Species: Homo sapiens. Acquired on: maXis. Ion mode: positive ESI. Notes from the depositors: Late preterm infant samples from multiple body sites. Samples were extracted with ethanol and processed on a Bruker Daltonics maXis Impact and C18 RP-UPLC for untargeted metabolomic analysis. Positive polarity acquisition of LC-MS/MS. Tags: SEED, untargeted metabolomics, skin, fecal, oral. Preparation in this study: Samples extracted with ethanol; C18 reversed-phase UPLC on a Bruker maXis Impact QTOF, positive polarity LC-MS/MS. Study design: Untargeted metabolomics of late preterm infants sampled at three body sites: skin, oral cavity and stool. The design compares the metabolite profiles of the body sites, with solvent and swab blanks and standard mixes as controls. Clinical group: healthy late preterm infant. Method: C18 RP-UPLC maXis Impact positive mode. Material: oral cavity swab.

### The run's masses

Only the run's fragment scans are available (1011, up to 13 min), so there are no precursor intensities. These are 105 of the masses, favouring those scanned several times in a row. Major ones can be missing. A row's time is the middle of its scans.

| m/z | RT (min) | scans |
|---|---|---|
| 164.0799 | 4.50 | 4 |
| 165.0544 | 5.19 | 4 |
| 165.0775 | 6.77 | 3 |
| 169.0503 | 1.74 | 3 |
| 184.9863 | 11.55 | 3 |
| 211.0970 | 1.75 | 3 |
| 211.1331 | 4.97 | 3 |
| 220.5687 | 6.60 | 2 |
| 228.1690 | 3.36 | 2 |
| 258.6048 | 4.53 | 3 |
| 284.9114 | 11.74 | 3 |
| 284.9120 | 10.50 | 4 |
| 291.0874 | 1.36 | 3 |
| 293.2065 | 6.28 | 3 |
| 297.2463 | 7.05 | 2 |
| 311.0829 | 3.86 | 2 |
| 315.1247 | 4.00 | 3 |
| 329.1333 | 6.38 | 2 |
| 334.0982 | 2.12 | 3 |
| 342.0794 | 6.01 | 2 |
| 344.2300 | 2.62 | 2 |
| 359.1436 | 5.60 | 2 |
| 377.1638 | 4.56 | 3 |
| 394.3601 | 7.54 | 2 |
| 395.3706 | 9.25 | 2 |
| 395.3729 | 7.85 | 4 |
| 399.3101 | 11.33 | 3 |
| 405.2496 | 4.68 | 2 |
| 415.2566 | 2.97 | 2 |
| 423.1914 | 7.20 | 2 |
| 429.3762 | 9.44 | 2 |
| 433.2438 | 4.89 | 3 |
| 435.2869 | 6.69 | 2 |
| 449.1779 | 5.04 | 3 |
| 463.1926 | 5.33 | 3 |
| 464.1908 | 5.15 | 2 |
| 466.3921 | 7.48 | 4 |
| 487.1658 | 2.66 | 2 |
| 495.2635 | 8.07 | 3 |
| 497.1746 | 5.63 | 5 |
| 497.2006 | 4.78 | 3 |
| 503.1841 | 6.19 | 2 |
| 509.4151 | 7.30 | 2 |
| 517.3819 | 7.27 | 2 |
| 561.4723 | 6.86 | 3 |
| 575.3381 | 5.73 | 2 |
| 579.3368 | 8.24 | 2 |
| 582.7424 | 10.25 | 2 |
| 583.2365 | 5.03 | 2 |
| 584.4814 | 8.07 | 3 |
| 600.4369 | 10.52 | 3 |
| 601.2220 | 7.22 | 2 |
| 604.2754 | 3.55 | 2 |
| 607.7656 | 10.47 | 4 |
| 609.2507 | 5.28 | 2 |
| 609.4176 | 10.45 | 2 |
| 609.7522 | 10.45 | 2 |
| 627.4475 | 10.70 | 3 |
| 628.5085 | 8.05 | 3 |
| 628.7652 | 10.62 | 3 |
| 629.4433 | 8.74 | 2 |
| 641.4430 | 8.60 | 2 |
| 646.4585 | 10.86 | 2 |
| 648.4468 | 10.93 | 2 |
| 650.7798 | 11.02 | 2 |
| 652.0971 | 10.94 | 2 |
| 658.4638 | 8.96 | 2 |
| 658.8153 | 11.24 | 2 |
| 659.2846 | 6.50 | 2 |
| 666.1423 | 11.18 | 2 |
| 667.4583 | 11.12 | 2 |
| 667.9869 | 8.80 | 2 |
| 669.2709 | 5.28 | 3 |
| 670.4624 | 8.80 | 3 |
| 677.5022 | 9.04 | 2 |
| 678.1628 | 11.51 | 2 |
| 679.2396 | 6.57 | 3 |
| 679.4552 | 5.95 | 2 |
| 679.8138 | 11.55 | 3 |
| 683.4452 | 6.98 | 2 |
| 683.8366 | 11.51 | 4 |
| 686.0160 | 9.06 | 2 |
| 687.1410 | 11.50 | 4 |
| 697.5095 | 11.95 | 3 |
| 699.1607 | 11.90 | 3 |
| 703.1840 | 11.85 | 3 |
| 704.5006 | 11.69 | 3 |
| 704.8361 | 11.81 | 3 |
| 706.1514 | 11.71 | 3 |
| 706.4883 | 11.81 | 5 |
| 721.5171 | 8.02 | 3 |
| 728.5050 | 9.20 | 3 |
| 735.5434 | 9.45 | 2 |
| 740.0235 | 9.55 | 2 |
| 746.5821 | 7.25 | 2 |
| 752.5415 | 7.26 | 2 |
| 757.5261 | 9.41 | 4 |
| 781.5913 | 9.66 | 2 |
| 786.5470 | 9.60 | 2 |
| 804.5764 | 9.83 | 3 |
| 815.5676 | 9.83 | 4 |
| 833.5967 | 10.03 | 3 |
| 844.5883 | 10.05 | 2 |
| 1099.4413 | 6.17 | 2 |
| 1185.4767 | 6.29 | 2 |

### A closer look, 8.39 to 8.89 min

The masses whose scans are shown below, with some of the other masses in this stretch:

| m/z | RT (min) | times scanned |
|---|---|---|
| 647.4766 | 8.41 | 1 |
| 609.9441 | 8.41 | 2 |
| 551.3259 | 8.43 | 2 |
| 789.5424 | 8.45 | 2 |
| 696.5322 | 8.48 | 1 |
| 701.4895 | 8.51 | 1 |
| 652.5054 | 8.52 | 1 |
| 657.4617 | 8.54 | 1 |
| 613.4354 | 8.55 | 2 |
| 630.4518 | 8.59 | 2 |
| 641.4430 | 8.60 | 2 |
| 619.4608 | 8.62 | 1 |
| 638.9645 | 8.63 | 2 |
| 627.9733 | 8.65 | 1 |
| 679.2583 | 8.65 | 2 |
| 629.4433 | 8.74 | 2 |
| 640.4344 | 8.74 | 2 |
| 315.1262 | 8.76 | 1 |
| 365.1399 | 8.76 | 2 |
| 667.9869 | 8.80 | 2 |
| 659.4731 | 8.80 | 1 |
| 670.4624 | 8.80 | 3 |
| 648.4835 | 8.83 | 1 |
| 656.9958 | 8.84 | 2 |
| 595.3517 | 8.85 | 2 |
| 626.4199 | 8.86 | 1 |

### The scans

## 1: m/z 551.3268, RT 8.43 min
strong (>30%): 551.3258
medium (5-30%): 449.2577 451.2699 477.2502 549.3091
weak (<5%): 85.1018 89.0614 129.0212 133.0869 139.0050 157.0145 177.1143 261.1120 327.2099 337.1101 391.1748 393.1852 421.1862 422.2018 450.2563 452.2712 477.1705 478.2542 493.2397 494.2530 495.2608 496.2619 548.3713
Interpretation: Likely formula C33H43FN2O4 ([M+H]+, ion C33H44FN2O4+). A better scan would help confirm this. Confidence 0.71.
Annotated peaks:
85.1018: C6H13+
391.1748: C25H24FO3+
421.1862: C26H26FO4+
477.2502: C30H34FO4+
551.3258: C33H44FN2O4+ (precursor)
Ranked candidates for C33H43FN2O4 [M+H]+:
Cc1nc2c(cc(C3CCC(C)(C)CC3)n2C)c(-c2cc(F)c3c(c2C)CCCO3)c1C(OC(C)(C)C)C(=O)O, p=27%
other, p=73%

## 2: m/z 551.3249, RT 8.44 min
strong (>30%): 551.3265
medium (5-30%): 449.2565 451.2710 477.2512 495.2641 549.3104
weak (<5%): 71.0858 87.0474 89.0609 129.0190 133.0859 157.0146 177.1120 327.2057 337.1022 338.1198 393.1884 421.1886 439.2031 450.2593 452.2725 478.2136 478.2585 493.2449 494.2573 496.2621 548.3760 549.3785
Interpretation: Likely formula C33H43FN2O4 ([M+H]+, ion C33H44FN2O4+). A better scan would help confirm this. Confidence 0.70.
Annotated peaks:
71.0858: C5H11+
129.0190: C5H5O4+
327.2057: C20H27N2O2+
337.1022: C19H14FN2O3+
338.1198: C20H17FNO3+
393.1884: C25H26FO3+
421.1886: C26H26FO4+
439.2031: C25H28FN2O4+
477.2512: C30H34FO4+
495.2641: C29H36FN2O4+
551.3265: C33H44FN2O4+ (precursor)
Ranked candidates for C33H43FN2O4 [M+H]+:
Cc1nc2c(cc(C3CCC(C)(C)CC3)n2C)c(-c2cc(F)c3c(c2C)CCCO3)c1C(OC(C)(C)C)C(=O)O, p=27%
other, p=73%

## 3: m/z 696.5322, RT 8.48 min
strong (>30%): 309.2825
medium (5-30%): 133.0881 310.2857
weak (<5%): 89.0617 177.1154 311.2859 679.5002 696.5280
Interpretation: [M+NH4]+ of C36H70O11; a weak lead is CCCCCCCCC=CCCCCCCCC(=O)OCCOCCOCCOCCOCCOCCOCCOCCOCCO or something close to it. Confidence 0.56.
Annotated peaks:
133.0881: C6H13O3+
309.2825: C20H37O2+
696.5280: C36H74NO11+ (precursor)

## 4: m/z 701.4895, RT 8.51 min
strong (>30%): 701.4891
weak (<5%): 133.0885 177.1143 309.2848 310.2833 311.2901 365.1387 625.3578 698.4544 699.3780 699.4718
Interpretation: Appears at about the same time as scan 3, and the two masses fit one molecule, C36H70O11, as [M+NH4]+ there and [M+Na]+ here. The ion is then C36H70NaO11+.

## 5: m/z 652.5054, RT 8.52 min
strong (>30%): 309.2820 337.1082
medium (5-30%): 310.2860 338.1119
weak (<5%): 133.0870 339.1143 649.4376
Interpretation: Ion formula C34H70NO10+; adduct and structure open.

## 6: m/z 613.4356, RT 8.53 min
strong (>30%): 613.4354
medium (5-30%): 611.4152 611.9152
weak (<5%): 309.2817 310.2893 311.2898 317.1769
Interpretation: Ion formula probably C32H62NaO9+. Another ion of the same compound would help confirm this.

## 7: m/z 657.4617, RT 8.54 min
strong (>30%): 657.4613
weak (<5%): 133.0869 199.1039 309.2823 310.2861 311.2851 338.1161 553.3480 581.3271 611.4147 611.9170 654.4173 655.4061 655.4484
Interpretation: Ion formula probably C34H66NaO10+. A better scan would help confirm this.

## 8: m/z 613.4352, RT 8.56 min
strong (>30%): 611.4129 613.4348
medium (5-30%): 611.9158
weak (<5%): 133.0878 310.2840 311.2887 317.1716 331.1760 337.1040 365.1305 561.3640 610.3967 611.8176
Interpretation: Ion formula probably C32H62NaO9+. Another ion of the same compound would help confirm this.

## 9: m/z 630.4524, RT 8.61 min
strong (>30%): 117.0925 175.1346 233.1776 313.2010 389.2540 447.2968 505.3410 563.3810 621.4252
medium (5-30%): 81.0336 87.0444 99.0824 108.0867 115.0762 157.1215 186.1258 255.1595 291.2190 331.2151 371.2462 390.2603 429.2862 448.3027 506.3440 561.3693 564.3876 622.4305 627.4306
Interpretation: Ion formula probably C36H60N3O6+. This spectrum alone may not be enough to confirm it. Confidence 0.52.
Annotated peaks:
81.0336: C5H5O+
87.0444: C4H7O2+
99.0824: C6H11O+
115.0762: C6H11O2+
117.0925: C6H13O2+
175.1346: C9H19O3+
186.1258: C8H16N3O2+
233.1776: C12H25O4+
291.2190: C15H31O5+
313.2010: C17H29O5+
371.2462: C20H35O6+
564.3876: C34H50N3O4+

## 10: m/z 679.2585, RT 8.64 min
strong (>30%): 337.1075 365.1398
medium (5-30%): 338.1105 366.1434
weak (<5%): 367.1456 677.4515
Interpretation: Ranked ion formulas (unconfirmed): C31H44NaO15+, score 0.10. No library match.

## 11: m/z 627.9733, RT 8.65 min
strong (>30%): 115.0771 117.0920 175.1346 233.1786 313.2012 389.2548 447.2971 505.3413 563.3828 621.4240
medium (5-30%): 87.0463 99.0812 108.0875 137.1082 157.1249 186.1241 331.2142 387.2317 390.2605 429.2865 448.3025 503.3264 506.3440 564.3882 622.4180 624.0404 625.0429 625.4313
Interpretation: Low-mass fragments fit 157.1249 C9H17O2+, 87.0463 C4H7O2+. Formula: undetermined. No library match.

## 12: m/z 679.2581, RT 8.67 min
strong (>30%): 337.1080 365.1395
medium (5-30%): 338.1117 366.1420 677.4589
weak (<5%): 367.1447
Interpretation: Ranked ion formulas (unconfirmed): C33H43O15+, score 0.34; C31H44NaO15+, score 0.10. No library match.

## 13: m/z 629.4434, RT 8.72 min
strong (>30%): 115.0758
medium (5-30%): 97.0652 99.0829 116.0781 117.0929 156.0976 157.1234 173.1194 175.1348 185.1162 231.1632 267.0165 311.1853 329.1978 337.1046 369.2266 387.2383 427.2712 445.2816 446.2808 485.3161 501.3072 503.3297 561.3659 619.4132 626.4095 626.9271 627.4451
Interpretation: Ion formula probably C36H62NaO7+. A better scan would help confirm this. Confidence 0.58.
Annotated peaks:
97.0652: C6H9O+
99.0829: C6H11O+
115.0758: C6H11O2+
117.0929: C6H13O2+
157.1234: C9H17O2+
173.1194: C9H17O3+
175.1348: C9H19O3+
231.1632: C12H23O4+

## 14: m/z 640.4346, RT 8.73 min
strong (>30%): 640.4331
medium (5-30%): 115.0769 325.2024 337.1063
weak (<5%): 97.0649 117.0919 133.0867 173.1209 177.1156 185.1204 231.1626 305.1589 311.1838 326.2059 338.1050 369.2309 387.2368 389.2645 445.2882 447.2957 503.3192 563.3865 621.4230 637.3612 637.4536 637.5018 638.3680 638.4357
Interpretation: Ranked ion formulas (unconfirmed): C35H63NO7P+, score 0.22. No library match.

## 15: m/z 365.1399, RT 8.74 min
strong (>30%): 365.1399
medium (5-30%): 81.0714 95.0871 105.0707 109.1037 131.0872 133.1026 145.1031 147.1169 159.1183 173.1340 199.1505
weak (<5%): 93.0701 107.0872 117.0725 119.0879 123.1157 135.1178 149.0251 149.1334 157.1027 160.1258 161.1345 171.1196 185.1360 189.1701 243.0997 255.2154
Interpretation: Ion formula probably C22H21O5+. Confidence 0.64.
Annotated peaks:
81.0714: C6H9+
93.0701: C7H9+
95.0871: C7H11+
105.0707: C8H9+
107.0872: C8H11+
109.1037: C8H13+
119.0879: C9H11+
131.0872: C10H11+
133.1026: C10H13+
135.1178: C10H15+
145.1031: C11H13+
147.1169: C11H15+
149.0251: C8H5O3+
157.1027: C12H13+
159.1183: C12H15+
171.1196: C13H15+
365.1399: C22H21O5+ (precursor)

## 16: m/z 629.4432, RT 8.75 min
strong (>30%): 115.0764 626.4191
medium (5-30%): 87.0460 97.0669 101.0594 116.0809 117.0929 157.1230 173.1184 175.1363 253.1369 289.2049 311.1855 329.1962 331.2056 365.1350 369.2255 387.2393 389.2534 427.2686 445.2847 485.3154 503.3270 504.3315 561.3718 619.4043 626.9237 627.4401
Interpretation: Low-mass fragments fit 97.0669 C6H9O+, 87.0460 C4H7O2+. Formula: undetermined. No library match.

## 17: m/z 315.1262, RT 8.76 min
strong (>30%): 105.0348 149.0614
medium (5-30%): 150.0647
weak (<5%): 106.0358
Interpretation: Likely Diethylene glycol dibenzoate, O=C(OCCOCCOC(=O)c1ccccc1)c1ccccc1 or a close isomer (C18H18O5, [M+H]+). Confidence 0.89.
Annotated peaks:
105.0348: C7H5O+
149.0614: C9H9O2+
Ranked candidates for C18H18O5 [M+H]+:
Diethylene glycol dibenzoate, O=C(OCCOCCOC(=O)c1ccccc1)c1ccccc1, p=45%
other, p=55%

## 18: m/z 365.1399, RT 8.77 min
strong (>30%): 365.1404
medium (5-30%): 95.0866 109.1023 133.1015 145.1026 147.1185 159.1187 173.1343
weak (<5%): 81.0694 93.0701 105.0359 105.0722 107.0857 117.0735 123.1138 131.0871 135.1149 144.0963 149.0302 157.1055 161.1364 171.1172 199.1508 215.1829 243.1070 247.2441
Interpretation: Ion formula probably C22H21O5+. Confidence 0.68.
Annotated peaks:
81.0694: C6H9+
93.0701: C7H9+
95.0866: C7H11+
105.0359: C7H5O+
105.0722: C8H9+
107.0857: C8H11+
109.1023: C8H13+
131.0871: C10H11+
133.1015: C10H13+
145.1026: C11H13+
147.1185: C11H15+
159.1187: C12H15+
171.1172: C13H15+
365.1404: C22H21O5+ (precursor)

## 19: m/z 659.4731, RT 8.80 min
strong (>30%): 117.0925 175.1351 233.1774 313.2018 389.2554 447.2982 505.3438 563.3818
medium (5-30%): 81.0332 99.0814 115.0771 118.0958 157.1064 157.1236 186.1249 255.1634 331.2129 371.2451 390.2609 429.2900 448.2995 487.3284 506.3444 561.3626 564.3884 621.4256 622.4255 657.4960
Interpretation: Ranked ion formulas (unconfirmed): C36H67O10+, score 0.32. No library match.

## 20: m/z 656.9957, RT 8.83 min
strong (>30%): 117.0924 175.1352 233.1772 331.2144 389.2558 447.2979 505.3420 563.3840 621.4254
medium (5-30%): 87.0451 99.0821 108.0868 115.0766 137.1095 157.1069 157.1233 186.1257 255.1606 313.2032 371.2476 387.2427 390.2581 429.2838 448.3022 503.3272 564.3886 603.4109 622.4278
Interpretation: Low-mass fragments fit 137.1095 C8H13N2+, 87.0451 C4H7O2+. Formula: undetermined. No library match.

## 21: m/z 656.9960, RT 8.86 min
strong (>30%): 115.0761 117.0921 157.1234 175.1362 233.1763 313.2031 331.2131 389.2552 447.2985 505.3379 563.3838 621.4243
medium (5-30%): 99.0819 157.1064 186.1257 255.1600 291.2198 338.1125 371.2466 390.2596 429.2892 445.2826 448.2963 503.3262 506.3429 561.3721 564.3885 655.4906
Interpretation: Formula: undetermined. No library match.

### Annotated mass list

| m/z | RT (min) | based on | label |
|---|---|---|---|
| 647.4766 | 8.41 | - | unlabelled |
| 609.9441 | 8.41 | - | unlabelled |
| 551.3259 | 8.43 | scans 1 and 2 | probably C33H43FN2O4 [M+H]+ |
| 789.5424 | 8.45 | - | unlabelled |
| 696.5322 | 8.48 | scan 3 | tentatively CCCCCCCCC=CCCCCCCCC(=O)OCCOCCOCCOCCOCCOCCOCCOCCOCCO or an isomer, C36H70O11 [M+NH4]+, usually a lab contaminant |
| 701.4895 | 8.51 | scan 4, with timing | probably [M+Na]+ of the molecule that gives 696.5322 (C36H70O11), usually a lab contaminant |
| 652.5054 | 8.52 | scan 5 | probably C34H70NO10+ |
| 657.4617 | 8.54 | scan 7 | tentatively C34H66NaO10+ |
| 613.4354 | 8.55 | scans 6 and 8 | tentatively C32H62NaO9+ |
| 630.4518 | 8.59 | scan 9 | tentatively C36H60N3O6+ |
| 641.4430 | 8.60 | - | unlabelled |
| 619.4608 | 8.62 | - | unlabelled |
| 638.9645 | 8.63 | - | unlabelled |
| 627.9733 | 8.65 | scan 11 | unlabelled |
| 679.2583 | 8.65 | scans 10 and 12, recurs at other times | unlabelled (perhaps background, or a peak's tail) |
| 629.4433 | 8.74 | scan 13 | tentatively C36H62NaO7+ |
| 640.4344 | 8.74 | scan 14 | unlabelled |
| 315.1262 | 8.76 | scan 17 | likely Diethylene glycol dibenzoate or an isomer, C18H18O5 [M+H]+, usually a lab contaminant |
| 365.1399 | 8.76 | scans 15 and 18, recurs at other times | tentatively C22H21O5+ (perhaps background, or a peak's tail) |
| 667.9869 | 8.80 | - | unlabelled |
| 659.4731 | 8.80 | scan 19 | unlabelled |
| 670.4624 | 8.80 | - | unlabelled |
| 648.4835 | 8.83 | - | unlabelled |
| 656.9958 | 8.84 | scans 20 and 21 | unlabelled |
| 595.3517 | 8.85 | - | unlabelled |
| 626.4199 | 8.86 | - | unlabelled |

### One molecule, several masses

- At 8.48 min, 2 masses probably come from one molecule, tentatively CCCCCCCCC=CCCCCCCCC(=O)OCCOCCOCCOCCOCCOCCOCCOCCOCCO or an isomer (C36H70O11), usually a lab contaminant: 696.5322 [M+NH4]+ and 701.4895 [M+Na]+.